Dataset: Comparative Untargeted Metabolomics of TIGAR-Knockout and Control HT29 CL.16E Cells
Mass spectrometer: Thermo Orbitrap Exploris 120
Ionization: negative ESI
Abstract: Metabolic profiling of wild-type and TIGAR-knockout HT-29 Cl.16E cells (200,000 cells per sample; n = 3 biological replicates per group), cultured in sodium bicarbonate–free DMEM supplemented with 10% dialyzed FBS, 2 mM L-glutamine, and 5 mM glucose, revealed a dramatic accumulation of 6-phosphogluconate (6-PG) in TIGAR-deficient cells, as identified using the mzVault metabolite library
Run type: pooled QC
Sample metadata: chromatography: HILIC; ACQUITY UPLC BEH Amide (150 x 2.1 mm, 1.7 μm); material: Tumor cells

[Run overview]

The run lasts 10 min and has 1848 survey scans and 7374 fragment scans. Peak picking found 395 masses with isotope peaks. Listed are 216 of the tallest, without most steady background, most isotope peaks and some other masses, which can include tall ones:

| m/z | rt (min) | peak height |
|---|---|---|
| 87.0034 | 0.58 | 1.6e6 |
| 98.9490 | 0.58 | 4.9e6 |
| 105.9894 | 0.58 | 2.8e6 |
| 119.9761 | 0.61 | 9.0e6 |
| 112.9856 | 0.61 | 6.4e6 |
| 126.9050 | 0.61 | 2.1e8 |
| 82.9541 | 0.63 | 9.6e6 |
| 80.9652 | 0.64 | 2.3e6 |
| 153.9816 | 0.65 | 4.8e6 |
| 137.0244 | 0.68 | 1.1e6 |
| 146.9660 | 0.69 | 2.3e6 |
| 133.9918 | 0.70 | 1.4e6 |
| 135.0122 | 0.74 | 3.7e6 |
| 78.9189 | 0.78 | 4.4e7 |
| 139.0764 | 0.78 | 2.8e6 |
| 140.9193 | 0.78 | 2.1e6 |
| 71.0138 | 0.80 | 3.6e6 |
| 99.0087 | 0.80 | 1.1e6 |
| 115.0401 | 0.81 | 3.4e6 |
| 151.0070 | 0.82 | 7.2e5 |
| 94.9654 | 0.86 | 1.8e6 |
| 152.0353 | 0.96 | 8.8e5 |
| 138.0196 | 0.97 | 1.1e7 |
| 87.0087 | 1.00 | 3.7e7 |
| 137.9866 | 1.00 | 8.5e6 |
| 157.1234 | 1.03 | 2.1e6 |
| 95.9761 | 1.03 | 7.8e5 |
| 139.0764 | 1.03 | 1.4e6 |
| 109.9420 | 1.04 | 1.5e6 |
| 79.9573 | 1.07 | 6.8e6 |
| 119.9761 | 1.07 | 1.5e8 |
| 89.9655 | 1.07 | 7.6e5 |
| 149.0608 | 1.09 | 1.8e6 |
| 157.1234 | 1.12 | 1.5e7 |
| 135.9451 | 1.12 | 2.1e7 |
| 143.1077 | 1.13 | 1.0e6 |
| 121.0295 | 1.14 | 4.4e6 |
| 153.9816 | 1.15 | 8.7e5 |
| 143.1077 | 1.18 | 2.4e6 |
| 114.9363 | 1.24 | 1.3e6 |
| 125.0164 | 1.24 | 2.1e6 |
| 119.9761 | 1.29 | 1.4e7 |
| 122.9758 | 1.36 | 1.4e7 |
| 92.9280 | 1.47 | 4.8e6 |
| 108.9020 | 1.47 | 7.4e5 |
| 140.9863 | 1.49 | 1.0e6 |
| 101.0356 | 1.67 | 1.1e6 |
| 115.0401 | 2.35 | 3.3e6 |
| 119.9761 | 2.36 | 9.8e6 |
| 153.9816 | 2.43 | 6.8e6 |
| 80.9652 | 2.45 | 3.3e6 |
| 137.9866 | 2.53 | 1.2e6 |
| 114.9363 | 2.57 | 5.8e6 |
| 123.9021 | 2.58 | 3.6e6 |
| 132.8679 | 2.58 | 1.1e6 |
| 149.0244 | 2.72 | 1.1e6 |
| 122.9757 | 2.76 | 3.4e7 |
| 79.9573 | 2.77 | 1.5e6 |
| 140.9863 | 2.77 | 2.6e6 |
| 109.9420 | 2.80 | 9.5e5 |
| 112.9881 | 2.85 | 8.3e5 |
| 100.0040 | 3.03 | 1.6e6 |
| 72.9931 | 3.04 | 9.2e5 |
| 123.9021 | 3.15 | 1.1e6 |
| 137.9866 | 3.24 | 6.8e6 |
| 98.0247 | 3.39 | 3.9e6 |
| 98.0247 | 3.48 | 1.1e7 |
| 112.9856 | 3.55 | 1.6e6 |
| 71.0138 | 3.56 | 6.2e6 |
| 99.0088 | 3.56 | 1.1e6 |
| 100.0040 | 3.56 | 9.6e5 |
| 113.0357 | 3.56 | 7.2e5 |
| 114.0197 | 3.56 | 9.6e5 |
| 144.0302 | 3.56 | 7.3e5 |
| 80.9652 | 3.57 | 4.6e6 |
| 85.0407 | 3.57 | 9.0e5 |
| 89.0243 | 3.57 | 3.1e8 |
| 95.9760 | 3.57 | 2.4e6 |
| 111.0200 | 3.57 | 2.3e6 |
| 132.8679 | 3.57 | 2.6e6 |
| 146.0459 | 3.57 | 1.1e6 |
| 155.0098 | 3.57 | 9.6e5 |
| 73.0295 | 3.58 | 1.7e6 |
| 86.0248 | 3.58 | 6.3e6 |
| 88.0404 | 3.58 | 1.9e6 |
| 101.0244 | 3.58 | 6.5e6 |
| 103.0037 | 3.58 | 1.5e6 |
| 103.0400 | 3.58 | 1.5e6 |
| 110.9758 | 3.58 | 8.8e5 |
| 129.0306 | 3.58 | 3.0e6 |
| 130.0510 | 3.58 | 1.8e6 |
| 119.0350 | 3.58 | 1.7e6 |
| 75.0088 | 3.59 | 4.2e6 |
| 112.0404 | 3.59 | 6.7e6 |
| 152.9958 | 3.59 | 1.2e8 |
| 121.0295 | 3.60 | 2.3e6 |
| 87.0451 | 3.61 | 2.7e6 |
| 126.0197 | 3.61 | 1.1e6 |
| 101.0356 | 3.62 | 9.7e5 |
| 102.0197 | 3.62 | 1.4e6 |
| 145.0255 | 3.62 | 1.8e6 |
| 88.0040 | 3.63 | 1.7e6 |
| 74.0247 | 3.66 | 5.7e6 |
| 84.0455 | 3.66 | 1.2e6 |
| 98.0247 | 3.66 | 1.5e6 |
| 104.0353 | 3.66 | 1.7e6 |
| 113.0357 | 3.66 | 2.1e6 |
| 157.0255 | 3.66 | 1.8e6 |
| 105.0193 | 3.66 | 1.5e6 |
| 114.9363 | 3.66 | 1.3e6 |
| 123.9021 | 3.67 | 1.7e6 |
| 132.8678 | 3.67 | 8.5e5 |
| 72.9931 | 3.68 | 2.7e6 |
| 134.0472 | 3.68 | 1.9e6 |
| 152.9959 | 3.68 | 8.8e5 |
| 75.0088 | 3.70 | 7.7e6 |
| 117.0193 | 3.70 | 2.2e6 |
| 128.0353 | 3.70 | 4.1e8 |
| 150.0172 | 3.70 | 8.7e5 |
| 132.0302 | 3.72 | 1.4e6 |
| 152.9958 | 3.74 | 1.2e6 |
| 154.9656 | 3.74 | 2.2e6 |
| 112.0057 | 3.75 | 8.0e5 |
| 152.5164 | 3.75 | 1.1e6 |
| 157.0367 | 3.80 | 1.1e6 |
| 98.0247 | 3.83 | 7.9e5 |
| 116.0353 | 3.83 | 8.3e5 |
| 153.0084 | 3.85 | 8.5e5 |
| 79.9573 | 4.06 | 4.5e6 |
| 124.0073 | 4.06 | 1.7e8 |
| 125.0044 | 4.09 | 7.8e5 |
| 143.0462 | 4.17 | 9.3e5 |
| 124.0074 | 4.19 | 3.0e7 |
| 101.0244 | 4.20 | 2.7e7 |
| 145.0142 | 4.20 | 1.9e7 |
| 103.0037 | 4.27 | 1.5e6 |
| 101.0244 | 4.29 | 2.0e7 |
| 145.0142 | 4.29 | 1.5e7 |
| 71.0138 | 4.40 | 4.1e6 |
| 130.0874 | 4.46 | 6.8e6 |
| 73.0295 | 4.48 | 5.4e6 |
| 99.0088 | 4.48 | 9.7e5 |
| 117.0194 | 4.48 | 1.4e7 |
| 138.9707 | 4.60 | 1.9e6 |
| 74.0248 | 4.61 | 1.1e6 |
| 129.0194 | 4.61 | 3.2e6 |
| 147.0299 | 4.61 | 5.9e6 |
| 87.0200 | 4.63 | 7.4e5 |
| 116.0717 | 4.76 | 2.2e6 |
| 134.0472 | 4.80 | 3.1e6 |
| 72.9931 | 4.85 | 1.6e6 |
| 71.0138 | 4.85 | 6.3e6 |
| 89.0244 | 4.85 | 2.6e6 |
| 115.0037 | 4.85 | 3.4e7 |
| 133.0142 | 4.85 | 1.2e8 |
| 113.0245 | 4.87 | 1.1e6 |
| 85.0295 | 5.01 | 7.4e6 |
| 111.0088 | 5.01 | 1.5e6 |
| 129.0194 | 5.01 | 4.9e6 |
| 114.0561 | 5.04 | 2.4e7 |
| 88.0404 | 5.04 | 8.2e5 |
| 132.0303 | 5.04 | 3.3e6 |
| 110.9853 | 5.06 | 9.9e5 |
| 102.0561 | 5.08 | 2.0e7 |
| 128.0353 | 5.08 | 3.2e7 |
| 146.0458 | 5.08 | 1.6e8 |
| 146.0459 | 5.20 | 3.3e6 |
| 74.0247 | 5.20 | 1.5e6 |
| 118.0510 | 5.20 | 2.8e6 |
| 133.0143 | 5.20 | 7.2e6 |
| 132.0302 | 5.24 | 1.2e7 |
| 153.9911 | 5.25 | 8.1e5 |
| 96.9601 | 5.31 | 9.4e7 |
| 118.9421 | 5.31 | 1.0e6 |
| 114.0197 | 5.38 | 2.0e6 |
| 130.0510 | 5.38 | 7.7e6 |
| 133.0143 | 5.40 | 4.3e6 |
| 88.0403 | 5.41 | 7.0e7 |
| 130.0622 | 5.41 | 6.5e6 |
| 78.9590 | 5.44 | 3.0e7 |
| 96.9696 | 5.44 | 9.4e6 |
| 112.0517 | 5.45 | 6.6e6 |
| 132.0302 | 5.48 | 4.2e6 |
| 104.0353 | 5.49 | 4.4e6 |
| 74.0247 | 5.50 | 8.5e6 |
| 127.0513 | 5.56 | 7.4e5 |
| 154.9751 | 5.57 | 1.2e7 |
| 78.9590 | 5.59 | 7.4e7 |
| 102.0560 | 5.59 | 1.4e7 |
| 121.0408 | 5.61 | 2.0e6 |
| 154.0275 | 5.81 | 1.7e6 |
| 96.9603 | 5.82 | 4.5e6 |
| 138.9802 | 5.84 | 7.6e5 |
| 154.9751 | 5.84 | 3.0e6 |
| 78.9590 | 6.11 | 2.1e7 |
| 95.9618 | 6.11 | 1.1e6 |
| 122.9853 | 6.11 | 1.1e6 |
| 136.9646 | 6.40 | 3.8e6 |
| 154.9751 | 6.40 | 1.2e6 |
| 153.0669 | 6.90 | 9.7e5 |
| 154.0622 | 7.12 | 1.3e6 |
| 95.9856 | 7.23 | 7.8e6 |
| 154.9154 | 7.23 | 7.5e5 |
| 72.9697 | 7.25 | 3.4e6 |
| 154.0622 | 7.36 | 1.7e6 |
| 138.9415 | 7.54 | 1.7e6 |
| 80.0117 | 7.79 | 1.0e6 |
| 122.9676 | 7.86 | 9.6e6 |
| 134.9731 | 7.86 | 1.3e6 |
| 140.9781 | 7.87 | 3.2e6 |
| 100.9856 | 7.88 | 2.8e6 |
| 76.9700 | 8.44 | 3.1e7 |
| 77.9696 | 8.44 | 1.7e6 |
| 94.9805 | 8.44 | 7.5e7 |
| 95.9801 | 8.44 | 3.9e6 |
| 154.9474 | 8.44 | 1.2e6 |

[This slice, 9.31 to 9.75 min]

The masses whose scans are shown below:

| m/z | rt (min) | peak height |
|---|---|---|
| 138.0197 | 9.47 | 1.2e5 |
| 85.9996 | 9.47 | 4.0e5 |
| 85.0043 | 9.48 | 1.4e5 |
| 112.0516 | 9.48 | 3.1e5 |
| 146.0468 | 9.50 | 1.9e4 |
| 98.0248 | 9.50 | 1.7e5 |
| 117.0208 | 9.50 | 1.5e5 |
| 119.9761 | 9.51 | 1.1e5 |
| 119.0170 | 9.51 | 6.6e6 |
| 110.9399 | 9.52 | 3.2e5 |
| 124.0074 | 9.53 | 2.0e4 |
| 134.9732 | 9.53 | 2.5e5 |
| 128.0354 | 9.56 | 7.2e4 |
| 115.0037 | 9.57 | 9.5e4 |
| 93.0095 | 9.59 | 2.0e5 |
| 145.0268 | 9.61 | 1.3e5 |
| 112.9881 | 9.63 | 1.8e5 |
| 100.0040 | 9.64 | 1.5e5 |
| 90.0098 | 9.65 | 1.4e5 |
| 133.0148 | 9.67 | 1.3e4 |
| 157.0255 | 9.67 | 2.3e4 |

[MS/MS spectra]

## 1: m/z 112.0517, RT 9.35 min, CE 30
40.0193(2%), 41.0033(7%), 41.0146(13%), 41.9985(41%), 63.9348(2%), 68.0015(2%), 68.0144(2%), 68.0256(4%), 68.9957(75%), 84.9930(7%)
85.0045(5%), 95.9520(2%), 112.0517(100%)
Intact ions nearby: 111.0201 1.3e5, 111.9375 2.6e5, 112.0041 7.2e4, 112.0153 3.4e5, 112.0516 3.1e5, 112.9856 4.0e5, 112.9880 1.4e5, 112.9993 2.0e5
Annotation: Likely formula C4H7N3O ([M-H]-, ion C4H6N3O-). The spectrum may be mixed.

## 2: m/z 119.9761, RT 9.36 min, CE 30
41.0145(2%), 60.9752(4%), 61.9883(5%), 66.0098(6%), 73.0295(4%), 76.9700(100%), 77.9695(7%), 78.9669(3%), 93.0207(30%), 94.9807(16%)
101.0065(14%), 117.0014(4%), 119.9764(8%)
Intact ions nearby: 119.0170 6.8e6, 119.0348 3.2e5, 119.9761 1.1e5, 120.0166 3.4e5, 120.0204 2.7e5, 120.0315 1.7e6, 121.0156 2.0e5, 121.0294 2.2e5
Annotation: Likely formula C2H3NO3S ([M-H]-, ion C2H2NO3S-). The spectrum may be mixed.
Possible structures for C2H3NO3S [M-H]- (probability):
- 18% 1,1-dioxothiazetidin-3-one, O=C1CS(=O)(=O)N1
- 18% N-(oxomethylidene)methanesulfonamide, CS(=O)(=O)N=C=O
- 64% other
Assigned peaks:
- 60.9752 CHOS- loss of CHNO2
- 76.9700 CHO2S- loss of HNCO
- 119.9764 precursor

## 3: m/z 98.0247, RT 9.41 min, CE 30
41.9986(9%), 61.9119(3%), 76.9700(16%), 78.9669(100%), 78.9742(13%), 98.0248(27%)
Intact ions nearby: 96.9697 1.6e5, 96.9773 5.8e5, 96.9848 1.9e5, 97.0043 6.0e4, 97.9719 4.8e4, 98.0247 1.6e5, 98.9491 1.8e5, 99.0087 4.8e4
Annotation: Ion formula probably C4H4NO2-.

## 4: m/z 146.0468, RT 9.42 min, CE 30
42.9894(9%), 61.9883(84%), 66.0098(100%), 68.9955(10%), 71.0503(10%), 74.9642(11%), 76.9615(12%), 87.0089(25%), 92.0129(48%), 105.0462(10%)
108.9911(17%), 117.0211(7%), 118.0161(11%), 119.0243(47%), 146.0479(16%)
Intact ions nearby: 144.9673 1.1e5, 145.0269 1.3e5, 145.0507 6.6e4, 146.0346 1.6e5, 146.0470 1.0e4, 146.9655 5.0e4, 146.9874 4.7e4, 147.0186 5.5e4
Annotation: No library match. No formula scored well. By mass alone: 87.0089 C3H3O3-, 71.0503 C4H7O-. The spectrum may be mixed.

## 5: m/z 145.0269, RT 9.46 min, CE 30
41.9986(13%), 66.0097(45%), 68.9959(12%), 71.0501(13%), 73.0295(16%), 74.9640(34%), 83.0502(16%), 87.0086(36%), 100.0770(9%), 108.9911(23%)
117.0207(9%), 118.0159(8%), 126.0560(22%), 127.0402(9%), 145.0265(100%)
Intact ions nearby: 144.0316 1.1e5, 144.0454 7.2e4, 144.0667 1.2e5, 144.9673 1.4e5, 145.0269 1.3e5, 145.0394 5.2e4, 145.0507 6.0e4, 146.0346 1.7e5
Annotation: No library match. No formula scored well. By mass alone: 87.0086 C3H3O3-, 73.0295 C3H5O2-. The spectrum may be mixed.

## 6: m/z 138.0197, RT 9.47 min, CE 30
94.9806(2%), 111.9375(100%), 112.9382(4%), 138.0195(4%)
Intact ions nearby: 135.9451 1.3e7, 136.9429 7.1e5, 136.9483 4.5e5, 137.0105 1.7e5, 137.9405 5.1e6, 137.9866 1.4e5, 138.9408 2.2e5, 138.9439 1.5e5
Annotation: Reads as inorganic or metal-containing ion. The spectrum may be mixed.

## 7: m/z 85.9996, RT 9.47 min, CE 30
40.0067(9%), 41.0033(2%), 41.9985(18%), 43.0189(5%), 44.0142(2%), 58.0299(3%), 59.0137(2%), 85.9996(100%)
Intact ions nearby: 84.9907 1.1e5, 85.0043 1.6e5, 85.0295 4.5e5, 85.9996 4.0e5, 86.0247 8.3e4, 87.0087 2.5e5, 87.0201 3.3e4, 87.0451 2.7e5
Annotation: The ion is CN3O2-.

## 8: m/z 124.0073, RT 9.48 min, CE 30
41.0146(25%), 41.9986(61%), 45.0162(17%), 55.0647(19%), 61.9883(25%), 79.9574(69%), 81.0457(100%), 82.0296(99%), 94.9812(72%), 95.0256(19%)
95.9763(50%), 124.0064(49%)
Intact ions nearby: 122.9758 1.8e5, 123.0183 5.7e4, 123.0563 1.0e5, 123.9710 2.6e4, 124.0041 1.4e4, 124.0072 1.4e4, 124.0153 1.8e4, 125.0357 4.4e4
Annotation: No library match. No formula scored well. Precursor loses C2H4 to 95.9763. The spectrum may be mixed.

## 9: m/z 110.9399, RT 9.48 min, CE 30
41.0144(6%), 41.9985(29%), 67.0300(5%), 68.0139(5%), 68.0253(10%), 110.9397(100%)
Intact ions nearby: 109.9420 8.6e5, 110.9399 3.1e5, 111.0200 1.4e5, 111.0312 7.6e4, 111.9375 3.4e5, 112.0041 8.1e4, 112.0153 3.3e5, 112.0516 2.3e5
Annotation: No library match. No formula scored well.

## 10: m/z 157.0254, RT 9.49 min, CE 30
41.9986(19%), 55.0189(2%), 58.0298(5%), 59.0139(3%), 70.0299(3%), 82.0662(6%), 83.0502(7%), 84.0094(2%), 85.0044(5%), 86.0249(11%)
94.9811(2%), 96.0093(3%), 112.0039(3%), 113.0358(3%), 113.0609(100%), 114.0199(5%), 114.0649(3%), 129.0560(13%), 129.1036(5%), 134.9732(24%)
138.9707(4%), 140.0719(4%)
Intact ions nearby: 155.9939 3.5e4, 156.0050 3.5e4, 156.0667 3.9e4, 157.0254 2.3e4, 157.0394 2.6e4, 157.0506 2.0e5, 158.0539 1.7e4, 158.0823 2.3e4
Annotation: The ion is C5H5N2O4-. The spectrum may be mixed.

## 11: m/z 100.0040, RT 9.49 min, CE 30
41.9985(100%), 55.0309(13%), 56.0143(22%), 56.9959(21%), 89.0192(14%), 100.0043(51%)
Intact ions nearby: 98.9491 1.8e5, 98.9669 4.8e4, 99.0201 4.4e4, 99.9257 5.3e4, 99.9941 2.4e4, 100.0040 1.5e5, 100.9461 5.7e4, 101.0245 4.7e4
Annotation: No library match. No formula scored well. Precursor loses CO2 to 56.0143. By mass alone: 56.0143 C2H2NO-.

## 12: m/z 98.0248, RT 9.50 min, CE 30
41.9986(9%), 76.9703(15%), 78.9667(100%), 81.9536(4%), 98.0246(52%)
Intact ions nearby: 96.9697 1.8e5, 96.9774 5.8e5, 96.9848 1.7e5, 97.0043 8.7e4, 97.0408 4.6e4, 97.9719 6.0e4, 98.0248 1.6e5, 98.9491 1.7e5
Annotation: Ion formula probably C4H4NO2-.

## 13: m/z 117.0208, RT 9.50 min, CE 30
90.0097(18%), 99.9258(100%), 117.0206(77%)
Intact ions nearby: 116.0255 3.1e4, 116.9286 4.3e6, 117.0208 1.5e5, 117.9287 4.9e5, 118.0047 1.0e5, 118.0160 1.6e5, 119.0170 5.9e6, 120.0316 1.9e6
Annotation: Reads as inorganic or metal-containing ion. The spectrum may be mixed.

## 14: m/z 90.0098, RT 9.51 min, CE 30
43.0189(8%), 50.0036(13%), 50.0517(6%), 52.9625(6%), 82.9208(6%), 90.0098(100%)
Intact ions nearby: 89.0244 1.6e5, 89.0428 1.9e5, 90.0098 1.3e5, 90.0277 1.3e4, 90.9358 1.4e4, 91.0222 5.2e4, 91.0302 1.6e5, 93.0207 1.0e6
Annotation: Ion formula probably C4N3-.

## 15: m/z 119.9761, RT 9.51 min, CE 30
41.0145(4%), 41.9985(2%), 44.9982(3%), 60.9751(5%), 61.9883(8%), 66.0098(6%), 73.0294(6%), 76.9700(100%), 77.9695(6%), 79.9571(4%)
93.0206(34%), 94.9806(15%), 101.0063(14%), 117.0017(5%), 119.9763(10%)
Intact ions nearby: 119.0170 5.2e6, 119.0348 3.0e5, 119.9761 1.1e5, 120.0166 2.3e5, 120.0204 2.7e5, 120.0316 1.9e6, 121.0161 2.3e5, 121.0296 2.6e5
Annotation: Likely formula C2H3NO3S ([M-H]-, ion C2H2NO3S-). The spectrum may be mixed.
Possible structures for C2H3NO3S [M-H]- (probability):
- 18% 1,1-dioxothiazetidin-3-one, O=C1CS(=O)(=O)N1
- 18% N-(oxomethylidene)methanesulfonamide, CS(=O)(=O)N=C=O
- 64% other
Assigned peaks:
- 60.9751 CHOS- loss of CHNO2
- 76.9700 CHO2S- loss of HNCO
- 119.9763 precursor

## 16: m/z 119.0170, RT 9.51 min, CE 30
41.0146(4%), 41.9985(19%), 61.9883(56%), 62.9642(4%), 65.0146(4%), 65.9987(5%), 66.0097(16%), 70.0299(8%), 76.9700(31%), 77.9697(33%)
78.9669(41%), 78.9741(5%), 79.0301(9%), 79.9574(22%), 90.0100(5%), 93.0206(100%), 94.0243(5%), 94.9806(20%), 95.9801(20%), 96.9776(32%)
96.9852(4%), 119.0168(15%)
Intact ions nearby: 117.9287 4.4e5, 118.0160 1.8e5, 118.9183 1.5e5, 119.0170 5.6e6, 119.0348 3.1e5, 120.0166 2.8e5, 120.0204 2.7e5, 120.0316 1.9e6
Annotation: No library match. No formula scored well. Precursor loses C3H6 to 76.9700.

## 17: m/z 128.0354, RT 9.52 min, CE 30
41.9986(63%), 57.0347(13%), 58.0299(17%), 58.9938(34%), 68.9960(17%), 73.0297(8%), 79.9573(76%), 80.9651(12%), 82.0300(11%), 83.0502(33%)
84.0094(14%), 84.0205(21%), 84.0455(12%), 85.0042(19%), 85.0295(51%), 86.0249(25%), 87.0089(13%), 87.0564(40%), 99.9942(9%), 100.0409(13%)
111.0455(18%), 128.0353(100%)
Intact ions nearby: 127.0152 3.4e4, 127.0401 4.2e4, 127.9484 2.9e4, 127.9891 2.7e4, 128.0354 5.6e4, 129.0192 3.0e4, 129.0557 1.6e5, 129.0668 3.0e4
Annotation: The ion is C5H6NO3-. The spectrum may be mixed.

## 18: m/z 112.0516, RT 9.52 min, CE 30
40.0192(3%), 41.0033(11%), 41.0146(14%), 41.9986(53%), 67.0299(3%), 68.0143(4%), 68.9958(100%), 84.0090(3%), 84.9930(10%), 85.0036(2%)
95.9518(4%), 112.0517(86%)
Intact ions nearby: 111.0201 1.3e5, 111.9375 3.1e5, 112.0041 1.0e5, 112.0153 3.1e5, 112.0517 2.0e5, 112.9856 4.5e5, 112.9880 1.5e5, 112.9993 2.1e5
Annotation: Likely formula C4H7N3O ([M-H]-, ion C4H6N3O-). The spectrum may be mixed.

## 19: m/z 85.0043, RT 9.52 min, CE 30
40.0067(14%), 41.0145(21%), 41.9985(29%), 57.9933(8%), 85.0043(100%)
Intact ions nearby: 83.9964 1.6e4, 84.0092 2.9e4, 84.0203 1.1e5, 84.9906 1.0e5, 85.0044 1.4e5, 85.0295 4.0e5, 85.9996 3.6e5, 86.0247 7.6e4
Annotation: Ion formula probably C2HN2O2-. The spectrum may be mixed.
Assigned peaks:
- 41.9985 CNO- loss of HNCO
- 57.9933 CNO2- loss of HCN
- 85.0043 precursor

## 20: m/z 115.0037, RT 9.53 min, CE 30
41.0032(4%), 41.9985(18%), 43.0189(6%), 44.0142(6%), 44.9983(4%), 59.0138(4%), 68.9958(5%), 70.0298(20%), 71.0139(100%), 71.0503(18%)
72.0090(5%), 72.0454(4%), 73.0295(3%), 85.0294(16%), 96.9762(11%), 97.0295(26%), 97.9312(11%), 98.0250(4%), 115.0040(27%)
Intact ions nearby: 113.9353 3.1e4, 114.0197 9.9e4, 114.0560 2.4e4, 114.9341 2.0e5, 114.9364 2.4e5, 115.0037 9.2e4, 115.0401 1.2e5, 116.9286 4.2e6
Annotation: The ion is C4H3O4-. The spectrum may be mixed.

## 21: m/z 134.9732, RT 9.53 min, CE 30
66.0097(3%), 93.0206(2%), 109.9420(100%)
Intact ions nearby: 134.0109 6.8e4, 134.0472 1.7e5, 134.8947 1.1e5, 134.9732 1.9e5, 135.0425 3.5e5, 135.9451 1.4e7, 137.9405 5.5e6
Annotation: Reads as inorganic or metal-containing ion. The spectrum may be mixed.

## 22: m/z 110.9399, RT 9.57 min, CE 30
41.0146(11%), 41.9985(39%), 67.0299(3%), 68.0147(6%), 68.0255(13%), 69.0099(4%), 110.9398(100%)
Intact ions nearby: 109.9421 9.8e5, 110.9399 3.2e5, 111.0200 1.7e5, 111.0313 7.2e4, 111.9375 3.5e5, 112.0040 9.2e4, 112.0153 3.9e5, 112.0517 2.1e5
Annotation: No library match. No formula scored well. The spectrum may be mixed.

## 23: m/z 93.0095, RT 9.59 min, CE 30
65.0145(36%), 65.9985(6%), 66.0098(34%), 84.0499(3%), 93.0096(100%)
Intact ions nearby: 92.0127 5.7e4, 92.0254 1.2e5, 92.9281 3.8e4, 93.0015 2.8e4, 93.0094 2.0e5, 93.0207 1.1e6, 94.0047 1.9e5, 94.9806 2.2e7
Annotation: Likely formula C4H2N2O ([M-H]-, ion C4HN2O-).
Possible structures for C4H2N2O [M-H]- (probability):
- 23% 2-(hydroxymethylidene)propanedinitrile, N#CC(C#N)=CO
- 77% other
Assigned peaks:
- 65.0145 C3HN2- loss of CO
- 65.9985 C3NO- loss of HCN
- 93.0096 precursor

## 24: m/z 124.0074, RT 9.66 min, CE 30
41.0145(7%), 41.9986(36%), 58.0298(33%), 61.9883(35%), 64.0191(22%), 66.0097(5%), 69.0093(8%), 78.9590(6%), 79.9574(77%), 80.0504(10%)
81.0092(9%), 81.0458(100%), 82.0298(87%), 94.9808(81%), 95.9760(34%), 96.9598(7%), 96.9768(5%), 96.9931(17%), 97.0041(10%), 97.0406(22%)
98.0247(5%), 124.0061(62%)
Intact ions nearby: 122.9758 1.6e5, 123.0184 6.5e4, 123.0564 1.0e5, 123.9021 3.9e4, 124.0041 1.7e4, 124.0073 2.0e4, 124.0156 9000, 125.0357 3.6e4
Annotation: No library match. No formula scored well. Precursor loses C2H4 to 95.9760. By mass alone: 58.0298 C2H4NO-. The spectrum may be mixed.

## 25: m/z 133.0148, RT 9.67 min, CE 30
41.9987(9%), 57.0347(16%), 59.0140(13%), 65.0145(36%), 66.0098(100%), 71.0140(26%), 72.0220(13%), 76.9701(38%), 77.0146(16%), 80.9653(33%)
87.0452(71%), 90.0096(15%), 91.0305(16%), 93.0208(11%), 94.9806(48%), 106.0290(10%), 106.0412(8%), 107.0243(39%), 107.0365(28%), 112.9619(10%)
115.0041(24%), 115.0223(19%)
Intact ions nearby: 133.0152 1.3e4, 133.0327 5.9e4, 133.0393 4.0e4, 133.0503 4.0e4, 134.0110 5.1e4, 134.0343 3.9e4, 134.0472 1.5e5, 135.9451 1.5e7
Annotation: The ion is C4H5O5-. The spectrum may be mixed.

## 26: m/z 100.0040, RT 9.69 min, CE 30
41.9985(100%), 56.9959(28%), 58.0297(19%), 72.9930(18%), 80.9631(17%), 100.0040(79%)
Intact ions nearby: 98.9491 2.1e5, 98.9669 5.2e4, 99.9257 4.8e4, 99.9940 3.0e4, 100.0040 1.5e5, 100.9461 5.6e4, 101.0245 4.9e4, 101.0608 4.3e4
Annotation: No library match. No formula scored well. Precursor loses HCN to 72.9930. By mass alone: 72.9930 C2HO3-.

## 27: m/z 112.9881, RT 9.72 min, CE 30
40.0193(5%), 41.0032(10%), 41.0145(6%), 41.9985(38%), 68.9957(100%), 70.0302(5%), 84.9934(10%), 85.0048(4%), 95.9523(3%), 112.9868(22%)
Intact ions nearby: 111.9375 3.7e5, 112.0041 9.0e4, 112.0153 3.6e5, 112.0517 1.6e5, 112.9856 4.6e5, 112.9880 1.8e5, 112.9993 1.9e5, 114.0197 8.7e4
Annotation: Likely formula C4H2O4 ([M-H]-, ion C4HO4-). The spectrum may be mixed.

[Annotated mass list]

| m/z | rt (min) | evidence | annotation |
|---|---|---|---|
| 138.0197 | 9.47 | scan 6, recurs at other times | probably an inorganic or metal-containing ion (perhaps background, or a peak's tail) |
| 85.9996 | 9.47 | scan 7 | probably CN3O2- |
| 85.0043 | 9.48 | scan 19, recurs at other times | tentatively C2HN2O2- (the spectrum may be mixed) (perhaps background, or a peak's tail) |
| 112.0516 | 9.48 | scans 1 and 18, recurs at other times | probably C4H7N3O [M-H]- (the spectrum may be mixed) (perhaps background, or a peak's tail) |
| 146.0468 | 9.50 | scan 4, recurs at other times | unknown (perhaps background, or a peak's tail) |
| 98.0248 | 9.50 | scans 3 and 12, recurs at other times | tentatively C4H4NO2- (perhaps background, or a peak's tail) |
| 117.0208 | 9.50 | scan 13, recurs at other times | probably an inorganic or metal-containing ion (perhaps background, or a peak's tail) |
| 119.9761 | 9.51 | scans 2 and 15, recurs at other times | probably C2H3NO3S [M-H]- (the spectrum may be mixed) (perhaps background, or a peak's tail) |
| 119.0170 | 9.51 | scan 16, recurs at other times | unknown (perhaps background, or a peak's tail) |
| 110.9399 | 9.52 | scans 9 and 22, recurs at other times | unknown (perhaps background, or a peak's tail) |
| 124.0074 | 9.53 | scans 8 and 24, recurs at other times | unknown (perhaps background, or a peak's tail) |
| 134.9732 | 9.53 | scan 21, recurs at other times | probably an inorganic or metal-containing ion (perhaps background, or a peak's tail) |
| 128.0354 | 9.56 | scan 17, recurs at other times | probably C5H6NO3- (the spectrum may be mixed) (perhaps background, or a peak's tail) |
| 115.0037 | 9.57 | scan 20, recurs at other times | probably C4H3O4- (the spectrum may be mixed) (perhaps background, or a peak's tail) |
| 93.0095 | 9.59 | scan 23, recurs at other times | probably C4H2N2O [M-H]- (perhaps background, or a peak's tail) |
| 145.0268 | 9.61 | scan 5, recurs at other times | unknown (perhaps background, or a peak's tail) |
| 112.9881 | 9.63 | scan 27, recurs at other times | probably C4H2O4 [M-H]- (the spectrum may be mixed) (perhaps background, or a peak's tail) |
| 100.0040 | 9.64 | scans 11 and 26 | unknown |
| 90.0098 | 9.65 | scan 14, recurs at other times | tentatively C4N3- (perhaps background, or a peak's tail) |
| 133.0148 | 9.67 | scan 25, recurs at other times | probably C4H5O5- (the spectrum may be mixed) (perhaps background, or a peak's tail) |
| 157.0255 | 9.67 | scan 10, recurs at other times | probably C5H5N2O4- (the spectrum may be mixed) (perhaps background, or a peak's tail) |